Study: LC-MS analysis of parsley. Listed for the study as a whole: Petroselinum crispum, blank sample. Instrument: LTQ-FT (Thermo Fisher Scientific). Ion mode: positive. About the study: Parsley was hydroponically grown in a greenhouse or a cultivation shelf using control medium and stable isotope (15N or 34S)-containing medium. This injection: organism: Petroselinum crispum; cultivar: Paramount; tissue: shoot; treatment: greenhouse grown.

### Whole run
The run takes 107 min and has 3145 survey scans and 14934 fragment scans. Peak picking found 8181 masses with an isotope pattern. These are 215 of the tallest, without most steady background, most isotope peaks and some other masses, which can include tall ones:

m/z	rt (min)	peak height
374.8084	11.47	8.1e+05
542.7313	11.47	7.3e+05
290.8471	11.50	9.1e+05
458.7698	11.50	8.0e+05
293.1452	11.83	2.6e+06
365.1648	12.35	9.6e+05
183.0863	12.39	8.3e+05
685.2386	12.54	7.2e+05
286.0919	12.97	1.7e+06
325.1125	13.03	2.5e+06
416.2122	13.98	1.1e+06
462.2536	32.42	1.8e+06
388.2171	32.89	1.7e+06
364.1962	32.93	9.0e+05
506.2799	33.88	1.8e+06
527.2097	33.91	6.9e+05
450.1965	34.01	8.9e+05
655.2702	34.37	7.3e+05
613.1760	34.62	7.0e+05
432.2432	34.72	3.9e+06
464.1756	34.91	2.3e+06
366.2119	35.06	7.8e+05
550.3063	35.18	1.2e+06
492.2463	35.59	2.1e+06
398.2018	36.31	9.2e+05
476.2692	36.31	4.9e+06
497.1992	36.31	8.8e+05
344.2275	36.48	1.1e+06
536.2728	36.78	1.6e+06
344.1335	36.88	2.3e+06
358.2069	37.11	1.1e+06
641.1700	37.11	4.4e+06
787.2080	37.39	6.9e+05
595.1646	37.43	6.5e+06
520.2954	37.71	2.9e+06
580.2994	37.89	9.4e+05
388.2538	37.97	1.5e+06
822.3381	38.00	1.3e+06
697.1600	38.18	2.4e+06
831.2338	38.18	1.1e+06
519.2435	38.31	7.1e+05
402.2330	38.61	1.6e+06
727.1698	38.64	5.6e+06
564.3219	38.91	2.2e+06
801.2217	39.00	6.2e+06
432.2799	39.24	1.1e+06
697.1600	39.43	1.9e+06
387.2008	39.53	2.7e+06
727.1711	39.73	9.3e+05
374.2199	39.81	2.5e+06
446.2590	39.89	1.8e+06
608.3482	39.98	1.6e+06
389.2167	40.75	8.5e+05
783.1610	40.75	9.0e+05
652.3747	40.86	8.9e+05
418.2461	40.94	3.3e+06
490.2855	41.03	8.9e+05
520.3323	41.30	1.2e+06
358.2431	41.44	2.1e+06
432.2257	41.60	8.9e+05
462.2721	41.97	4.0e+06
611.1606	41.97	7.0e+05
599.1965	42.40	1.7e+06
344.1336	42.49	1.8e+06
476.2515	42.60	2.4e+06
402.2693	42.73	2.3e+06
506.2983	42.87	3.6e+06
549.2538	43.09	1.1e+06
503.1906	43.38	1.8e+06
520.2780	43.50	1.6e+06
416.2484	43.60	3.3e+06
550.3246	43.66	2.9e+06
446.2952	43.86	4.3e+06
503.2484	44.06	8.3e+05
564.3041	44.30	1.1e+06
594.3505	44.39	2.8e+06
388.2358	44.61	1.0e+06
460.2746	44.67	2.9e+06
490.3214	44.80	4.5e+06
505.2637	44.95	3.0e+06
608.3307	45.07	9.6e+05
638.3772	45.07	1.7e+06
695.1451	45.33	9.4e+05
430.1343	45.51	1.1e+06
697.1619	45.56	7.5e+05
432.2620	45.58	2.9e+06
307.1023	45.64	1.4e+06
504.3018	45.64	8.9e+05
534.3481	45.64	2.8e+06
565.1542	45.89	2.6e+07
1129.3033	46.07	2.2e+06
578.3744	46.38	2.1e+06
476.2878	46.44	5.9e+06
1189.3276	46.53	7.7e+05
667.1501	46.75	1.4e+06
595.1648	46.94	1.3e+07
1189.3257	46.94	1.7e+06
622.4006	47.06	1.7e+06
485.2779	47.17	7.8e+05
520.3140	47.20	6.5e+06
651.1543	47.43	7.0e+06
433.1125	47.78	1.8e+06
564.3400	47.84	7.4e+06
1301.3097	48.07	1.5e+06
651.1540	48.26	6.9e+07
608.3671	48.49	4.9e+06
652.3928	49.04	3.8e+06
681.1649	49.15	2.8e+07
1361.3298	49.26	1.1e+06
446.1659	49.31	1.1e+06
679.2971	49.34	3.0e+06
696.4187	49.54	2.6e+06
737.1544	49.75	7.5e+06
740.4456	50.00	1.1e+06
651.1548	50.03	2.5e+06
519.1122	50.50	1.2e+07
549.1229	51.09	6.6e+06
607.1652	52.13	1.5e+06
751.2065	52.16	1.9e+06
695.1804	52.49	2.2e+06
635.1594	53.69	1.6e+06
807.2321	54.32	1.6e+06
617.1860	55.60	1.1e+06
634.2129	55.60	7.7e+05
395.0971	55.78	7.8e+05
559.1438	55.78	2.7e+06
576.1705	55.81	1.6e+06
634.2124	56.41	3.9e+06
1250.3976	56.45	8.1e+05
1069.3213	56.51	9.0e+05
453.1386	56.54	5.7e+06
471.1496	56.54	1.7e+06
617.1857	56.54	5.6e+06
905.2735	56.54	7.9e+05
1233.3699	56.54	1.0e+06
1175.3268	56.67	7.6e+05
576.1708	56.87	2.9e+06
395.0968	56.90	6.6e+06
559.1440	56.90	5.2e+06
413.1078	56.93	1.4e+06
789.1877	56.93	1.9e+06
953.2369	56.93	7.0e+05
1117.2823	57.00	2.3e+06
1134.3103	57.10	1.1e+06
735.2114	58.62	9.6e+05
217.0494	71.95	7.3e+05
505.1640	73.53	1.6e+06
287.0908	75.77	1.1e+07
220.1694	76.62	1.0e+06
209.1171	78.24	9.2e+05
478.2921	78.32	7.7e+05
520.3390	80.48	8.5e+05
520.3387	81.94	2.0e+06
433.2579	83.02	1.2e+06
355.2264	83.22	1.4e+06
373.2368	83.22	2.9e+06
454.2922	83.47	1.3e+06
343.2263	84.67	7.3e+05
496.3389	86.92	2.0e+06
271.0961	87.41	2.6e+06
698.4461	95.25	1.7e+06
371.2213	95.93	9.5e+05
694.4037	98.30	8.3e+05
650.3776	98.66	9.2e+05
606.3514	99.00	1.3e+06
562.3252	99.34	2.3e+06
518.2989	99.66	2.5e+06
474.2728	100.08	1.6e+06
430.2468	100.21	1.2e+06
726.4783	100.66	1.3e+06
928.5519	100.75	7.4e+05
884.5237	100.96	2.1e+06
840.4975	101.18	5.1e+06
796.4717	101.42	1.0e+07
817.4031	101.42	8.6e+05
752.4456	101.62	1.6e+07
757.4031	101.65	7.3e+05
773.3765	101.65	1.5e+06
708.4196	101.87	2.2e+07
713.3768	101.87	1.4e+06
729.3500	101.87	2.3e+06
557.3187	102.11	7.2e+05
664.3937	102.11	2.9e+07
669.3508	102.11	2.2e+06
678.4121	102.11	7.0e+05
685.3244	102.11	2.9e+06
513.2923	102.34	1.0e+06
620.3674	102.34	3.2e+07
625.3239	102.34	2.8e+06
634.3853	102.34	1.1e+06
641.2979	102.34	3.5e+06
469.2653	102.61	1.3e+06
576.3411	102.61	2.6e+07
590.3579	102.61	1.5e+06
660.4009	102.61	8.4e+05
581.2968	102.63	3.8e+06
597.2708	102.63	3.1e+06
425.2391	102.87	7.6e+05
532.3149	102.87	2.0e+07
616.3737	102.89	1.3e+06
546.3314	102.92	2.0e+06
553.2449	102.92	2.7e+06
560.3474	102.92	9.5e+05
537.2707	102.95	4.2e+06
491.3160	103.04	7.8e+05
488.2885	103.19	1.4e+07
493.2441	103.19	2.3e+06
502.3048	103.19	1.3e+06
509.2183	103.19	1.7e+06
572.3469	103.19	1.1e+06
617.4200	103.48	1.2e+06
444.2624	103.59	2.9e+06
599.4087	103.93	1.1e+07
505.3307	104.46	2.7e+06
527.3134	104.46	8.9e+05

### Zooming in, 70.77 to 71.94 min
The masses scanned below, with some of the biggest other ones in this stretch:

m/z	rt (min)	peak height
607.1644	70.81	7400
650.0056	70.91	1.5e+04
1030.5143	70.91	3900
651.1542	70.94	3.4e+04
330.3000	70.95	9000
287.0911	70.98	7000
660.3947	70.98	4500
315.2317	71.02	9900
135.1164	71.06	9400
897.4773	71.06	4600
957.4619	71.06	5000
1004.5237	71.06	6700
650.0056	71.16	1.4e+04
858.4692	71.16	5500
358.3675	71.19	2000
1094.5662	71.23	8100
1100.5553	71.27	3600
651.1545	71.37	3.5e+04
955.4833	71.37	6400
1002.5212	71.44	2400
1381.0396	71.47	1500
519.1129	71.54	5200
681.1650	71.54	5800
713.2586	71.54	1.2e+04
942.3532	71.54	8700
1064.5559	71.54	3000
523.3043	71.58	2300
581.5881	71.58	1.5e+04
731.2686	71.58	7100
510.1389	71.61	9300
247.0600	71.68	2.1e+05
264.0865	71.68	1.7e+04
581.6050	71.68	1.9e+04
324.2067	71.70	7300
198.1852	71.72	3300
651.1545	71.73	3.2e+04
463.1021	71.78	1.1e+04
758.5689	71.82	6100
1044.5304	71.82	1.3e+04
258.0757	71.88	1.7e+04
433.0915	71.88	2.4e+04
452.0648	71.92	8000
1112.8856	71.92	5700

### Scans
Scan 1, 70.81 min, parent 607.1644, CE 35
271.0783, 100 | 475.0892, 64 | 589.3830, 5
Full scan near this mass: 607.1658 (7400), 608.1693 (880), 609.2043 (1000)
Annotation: Tentative formulas, best first: C20H37N2O15P2+, score 0.09.

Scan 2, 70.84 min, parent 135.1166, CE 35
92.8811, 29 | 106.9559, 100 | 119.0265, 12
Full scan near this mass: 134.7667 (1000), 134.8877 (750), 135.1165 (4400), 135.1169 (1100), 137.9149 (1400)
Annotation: Ion formula C10H15+; adduct and structure open. This scan alone may not settle the call. Much of the strong signal is not assigned to this ion.

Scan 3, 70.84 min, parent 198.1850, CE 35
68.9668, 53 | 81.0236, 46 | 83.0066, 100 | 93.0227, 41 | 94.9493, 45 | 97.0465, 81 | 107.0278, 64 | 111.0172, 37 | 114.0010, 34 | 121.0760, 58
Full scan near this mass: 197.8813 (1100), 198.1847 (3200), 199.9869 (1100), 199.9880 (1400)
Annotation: Tentative composition C12H24NO+. Much of the strong signal is not assigned to this ion.

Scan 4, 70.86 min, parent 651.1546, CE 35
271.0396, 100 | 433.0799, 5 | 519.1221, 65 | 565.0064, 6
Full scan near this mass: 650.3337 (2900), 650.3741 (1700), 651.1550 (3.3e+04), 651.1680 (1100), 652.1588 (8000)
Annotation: Ion formula C29H31O17+; adduct and structure open. This scan alone may not settle the call. Confidence 0.98.

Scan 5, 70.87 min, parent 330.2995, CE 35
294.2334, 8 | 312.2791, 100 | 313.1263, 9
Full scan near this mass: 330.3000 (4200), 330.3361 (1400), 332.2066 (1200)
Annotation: Tentative composition C19H40NO3+. Much of the strong signal is not assigned to this ion.

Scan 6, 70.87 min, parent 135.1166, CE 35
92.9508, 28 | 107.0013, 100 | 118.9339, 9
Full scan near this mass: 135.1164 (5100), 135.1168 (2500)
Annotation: Ion formula C10H15+; adduct and structure open. This scan alone may not settle the call. Much of the strong signal is not assigned to this ion.

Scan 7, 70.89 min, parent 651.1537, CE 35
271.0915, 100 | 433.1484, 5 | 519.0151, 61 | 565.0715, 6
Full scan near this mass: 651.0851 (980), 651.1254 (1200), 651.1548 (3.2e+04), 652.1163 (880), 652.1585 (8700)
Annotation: Ion formula C29H31O17+; adduct and structure open. This scan alone may not settle the call. Much of the strong signal is not assigned to this ion.

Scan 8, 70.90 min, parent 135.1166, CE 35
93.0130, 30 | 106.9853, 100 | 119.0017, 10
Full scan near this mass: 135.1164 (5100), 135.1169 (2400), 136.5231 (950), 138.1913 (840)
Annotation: Ion formula C10H15+; adduct and structure open. This scan alone may not settle the call. Much of the strong signal is not assigned to this ion.

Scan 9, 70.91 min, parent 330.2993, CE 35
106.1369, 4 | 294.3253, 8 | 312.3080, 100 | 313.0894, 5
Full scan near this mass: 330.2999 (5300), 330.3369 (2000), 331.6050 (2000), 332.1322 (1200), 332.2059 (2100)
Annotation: Tentative composition C19H40NO3+. Much of the strong signal is not assigned to this ion.

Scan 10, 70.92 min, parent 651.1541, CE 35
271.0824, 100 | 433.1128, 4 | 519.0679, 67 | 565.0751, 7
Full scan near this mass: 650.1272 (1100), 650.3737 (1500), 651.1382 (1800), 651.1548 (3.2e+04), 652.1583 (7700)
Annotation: Ion formula C29H31O17+; adduct and structure open. This scan alone may not settle the call. Confidence 0.98.
Peaks:
- m/z 271.0824 C12H15O7+
- m/z 433.1128 C21H21O10+

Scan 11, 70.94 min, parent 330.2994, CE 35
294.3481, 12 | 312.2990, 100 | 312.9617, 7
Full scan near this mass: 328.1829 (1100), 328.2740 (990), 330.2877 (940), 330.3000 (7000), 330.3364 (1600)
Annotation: Tentative composition C19H40NO3+. This scan alone may not settle the call. Much of the strong signal is not assigned to this ion.

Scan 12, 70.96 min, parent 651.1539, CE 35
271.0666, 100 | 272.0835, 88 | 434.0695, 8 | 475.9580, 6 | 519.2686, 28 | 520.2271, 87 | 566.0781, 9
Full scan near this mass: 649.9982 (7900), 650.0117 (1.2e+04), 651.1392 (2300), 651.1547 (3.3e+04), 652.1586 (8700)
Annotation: Ion formula C29H31O17+; adduct and structure open. This scan alone may not settle the call. Confidence 0.98.
Peaks:
- m/z 271.0666 C8H15O10+
- m/z 272.0835 C19H12O2+•

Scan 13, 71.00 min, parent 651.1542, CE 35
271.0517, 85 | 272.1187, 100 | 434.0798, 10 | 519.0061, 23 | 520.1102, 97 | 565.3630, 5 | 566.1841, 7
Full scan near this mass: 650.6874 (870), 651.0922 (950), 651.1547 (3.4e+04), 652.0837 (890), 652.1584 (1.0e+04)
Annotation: Ion formula C29H31O17+; adduct and structure open. This scan alone may not settle the call.

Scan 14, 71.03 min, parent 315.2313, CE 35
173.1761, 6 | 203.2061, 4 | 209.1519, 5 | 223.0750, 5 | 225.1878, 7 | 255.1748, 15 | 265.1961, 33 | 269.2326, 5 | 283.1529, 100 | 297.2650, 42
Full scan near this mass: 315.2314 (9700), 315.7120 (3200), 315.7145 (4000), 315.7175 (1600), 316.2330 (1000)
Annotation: Ion formula C21H31O2+; adduct and structure open. This scan alone may not settle the call. Much of the strong signal is not assigned to this ion. The spectrum may be mixed.

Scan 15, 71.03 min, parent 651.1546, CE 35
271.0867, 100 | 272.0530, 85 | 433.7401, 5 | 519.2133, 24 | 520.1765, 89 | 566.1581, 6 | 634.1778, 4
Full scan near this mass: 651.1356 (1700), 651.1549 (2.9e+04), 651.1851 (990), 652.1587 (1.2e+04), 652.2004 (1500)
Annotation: Ion formula C29H31O17+; adduct and structure open. This scan alone may not settle the call. Much of the strong signal is not assigned to this ion.

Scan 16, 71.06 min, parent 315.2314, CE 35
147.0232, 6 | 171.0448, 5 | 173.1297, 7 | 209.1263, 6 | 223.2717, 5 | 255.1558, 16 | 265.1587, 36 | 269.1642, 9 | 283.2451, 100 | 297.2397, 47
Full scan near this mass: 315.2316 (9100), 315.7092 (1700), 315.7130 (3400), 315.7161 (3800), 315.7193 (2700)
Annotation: Ion formula C21H31O2+; adduct and structure open. This scan alone may not settle the call. Much of the strong signal is not assigned to this ion. The spectrum may be mixed.

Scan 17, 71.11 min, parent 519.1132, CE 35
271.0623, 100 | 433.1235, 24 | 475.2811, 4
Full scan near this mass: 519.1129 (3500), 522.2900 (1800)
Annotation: Tentative composition C24H23O13+. This scan alone may not settle the call.

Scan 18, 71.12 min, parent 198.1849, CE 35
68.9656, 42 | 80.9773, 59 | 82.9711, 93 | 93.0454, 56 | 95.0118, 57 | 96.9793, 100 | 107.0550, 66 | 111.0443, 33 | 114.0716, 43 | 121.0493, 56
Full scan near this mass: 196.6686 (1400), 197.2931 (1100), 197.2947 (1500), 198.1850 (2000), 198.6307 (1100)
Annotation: Unknown.

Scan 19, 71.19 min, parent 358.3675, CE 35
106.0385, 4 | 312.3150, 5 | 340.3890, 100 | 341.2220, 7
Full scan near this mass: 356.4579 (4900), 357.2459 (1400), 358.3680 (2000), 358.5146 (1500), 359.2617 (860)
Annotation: Tentative composition C22H48NO2+. Much of the strong signal is not assigned to this ion.

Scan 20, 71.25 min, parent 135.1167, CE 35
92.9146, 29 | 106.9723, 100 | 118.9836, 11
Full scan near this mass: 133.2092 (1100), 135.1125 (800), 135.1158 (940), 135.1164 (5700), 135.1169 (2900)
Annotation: Ion formula C10H15+; adduct and structure open. This scan alone may not settle the call. Much of the strong signal is not assigned to this ion.

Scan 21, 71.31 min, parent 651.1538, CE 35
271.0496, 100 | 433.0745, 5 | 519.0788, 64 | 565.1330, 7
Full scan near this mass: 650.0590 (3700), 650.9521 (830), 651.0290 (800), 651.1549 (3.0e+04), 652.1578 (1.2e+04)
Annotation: Ion formula C29H31O17+; adduct and structure open. This scan alone may not settle the call. Much of the strong signal is not assigned to this ion.

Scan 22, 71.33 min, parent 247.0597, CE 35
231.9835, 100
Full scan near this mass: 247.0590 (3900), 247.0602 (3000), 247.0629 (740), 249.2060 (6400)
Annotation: Ion formula C13H11O5+; adduct and structure open. This scan alone may not settle the call. Much of the strong signal is not assigned to this ion.

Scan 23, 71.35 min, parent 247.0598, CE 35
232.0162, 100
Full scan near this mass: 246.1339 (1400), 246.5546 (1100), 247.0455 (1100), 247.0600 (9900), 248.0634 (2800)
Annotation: Ion formula C13H11O5+; adduct and structure open. This scan alone may not settle the call. Much of the strong signal is not assigned to this ion.

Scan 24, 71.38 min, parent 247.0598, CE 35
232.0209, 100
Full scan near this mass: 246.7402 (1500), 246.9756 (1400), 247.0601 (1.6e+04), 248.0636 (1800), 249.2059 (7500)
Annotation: Ion formula C13H11O5+; adduct and structure open. This scan alone may not settle the call. Much of the strong signal is not assigned to this ion.

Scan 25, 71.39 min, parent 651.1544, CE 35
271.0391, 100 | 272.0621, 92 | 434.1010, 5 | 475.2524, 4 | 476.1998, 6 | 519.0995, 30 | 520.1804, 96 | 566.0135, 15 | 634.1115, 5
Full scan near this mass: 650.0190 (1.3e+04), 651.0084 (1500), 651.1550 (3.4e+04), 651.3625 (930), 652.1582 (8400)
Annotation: Ion formula C29H31O17+; adduct and structure open. This scan alone may not settle the call. Confidence 0.98.
Peaks:
- m/z 519.0995 C20H23O16+

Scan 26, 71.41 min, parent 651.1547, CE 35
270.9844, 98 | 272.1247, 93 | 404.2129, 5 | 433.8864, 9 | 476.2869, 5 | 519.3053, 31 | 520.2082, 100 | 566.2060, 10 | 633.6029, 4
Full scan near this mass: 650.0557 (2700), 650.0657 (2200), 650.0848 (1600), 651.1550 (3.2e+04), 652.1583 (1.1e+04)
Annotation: Ion formula C29H31O17+; adduct and structure open. This scan alone may not settle the call. Much of the strong signal is not assigned to this ion.

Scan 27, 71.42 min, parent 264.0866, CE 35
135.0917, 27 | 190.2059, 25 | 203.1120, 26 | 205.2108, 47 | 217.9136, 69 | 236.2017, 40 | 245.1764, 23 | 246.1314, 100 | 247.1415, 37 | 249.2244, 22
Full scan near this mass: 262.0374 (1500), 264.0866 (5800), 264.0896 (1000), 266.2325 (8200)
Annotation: Tentative composition C13H14NO5+. Another ion of the same compound would help confirm this. Much of the strong signal is not assigned to this ion.

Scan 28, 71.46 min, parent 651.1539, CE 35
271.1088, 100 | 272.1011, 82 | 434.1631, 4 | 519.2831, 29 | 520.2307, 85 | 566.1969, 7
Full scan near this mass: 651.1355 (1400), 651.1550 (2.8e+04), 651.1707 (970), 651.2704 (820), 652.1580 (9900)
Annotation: Ion formula C29H31O17+; adduct and structure open. This scan alone may not settle the call. Much of the strong signal is not assigned to this ion.

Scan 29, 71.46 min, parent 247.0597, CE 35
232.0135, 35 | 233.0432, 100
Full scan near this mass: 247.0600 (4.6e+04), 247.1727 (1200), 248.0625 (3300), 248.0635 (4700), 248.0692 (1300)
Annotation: Ion formula C13H11O5+; adduct and structure open. This scan alone may not settle the call.

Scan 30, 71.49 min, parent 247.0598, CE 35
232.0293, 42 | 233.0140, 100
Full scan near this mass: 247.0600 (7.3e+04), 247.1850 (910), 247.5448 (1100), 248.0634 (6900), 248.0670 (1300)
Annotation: Ion formula C13H11O5+; adduct and structure open. This scan alone may not settle the call. Much of the strong signal is not assigned to this ion.

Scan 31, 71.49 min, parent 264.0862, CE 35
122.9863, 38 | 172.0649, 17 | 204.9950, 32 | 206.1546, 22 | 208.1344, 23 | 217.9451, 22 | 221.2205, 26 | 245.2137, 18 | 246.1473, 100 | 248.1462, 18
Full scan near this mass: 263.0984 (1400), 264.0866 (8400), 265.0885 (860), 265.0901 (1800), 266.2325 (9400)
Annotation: Ion formula C13H14NO5+; adduct and structure open. Another ion of the same compound would help confirm this. Much of the strong signal is not assigned to this ion.

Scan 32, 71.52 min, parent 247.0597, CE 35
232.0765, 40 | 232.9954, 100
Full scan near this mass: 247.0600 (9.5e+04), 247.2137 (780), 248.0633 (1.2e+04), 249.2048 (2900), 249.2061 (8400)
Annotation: Ion formula C13H11O5+; adduct and structure open. This scan alone may not settle the call. Much of the strong signal is not assigned to this ion.

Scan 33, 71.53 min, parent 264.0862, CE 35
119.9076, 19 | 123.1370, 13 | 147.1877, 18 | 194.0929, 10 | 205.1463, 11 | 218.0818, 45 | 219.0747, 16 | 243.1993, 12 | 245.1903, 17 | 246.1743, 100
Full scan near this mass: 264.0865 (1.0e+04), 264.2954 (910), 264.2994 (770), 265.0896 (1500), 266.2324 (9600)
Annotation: Ion formula C13H14NO5+; adduct and structure open. Another ion of the same compound would help confirm this. Much of the strong signal is not assigned to this ion.

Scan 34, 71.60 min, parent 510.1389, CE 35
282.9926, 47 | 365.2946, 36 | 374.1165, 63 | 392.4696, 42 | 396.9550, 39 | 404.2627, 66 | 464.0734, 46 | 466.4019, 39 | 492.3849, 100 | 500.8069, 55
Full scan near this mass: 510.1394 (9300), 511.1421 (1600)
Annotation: Tentative composition C26H24NO10+. Another ion of the same compound would help confirm this. Much of the strong signal is not assigned to this ion.

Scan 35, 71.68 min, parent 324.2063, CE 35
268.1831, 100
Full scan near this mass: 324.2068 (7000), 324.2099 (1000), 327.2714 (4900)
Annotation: Tentative composition C20H26N3O+. Confidence 0.68.
Peaks:
- m/z 268.1831 C19H24O+•

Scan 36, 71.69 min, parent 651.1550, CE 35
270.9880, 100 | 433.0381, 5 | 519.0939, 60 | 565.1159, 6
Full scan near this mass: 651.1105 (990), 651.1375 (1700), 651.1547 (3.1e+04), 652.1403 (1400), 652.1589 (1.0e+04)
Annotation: C29H31O17+; most likely C29H30O17 as [M+H]+. No structure assigned. This scan alone may not settle the call. Confidence 0.77.
Peaks:
- m/z 519.0939 C27H19O11+

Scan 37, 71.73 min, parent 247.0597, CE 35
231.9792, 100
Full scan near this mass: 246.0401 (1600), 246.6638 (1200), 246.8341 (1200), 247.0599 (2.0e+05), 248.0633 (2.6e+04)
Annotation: Ion formula C13H11O5+; adduct and structure open. This scan alone may not settle the call. Much of the strong signal is not assigned to this ion.

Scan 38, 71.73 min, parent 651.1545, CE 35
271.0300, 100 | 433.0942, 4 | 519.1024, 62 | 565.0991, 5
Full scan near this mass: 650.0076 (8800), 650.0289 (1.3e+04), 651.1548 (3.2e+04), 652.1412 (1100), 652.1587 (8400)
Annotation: C29H31O17+; most likely C29H30O17 as [M+H]+. No structure assigned. This scan alone may not settle the call. Confidence 0.77.
Peaks:
- m/z 271.0300 C7H11O11+
- m/z 565.0991 C28H21O13+

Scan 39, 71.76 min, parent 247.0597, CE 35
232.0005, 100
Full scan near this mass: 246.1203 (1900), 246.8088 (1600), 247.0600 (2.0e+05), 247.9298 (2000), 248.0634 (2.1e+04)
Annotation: Tentative composition C13H11O5+. Much of the strong signal is not assigned to this ion.

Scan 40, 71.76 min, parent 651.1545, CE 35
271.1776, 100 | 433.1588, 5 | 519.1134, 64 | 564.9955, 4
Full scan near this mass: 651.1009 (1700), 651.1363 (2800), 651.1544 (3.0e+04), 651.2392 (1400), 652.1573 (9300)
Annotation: Ion formula C29H31O17+; adduct and structure open. This scan alone may not settle the call. Much of the strong signal is not assigned to this ion.

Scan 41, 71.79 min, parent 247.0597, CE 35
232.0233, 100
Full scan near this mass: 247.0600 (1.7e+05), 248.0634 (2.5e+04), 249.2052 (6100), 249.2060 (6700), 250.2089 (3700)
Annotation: Ion formula C13H11O5+; adduct and structure open. This scan alone may not settle the call. Much of the strong signal is not assigned to this ion.

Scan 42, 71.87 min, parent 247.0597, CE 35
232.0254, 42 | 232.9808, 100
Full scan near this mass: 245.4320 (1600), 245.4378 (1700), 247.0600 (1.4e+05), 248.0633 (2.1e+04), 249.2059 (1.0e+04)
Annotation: Ion formula C13H11O5+; adduct and structure open. This scan alone may not settle the call. Much of the strong signal is not assigned to this ion.

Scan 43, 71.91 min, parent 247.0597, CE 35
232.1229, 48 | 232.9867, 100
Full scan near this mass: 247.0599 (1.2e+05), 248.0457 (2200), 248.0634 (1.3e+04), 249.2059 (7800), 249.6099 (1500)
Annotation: Ion formula C13H11O5+; adduct and structure open. This scan alone may not settle the call. Much of the strong signal is not assigned to this ion.

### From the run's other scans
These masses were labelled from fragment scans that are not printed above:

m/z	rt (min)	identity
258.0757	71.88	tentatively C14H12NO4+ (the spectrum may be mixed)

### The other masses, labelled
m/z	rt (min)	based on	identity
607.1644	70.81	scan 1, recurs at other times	unknown (perhaps background, or a peak's tail)
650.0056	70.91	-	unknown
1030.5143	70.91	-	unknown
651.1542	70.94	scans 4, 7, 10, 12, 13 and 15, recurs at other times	probably C29H31O17+ (perhaps background, or a peak's tail)
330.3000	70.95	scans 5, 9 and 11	tentatively C19H40NO3+ (the spectrum may be mixed)
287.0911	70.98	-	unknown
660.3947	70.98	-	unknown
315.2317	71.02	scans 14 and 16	probably C21H31O2+ (the spectrum may be mixed)
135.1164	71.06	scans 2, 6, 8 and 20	probably C10H15+ (the spectrum may be mixed)
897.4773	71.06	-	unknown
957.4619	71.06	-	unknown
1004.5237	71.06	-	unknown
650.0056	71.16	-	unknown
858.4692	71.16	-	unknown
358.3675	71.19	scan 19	tentatively C22H48NO2+ (the spectrum may be mixed)
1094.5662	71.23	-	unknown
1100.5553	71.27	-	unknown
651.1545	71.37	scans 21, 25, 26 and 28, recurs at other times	probably C29H31O17+ (the spectrum may be mixed) (perhaps background, or a peak's tail)
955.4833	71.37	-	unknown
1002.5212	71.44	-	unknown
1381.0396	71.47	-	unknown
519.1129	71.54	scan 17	tentatively C24H23O13+
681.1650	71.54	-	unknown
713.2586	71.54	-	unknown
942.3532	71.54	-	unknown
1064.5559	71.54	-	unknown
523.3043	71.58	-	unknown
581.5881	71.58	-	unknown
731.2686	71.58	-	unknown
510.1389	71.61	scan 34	tentatively C26H24NO10+ (the spectrum may be mixed)
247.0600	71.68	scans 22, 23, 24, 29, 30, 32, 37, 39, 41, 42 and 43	probably C13H11O5+ (the spectrum may be mixed)
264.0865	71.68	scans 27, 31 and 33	tentatively C13H14NO5+ (the spectrum may be mixed)
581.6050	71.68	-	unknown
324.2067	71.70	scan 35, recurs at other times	tentatively C20H26N3O+ (perhaps background, or a peak's tail)
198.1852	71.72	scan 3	tentatively C12H24NO+ (the spectrum may be mixed)
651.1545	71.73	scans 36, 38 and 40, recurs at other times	probably C29H30O17 [M+H]+ (perhaps background, or a peak's tail)
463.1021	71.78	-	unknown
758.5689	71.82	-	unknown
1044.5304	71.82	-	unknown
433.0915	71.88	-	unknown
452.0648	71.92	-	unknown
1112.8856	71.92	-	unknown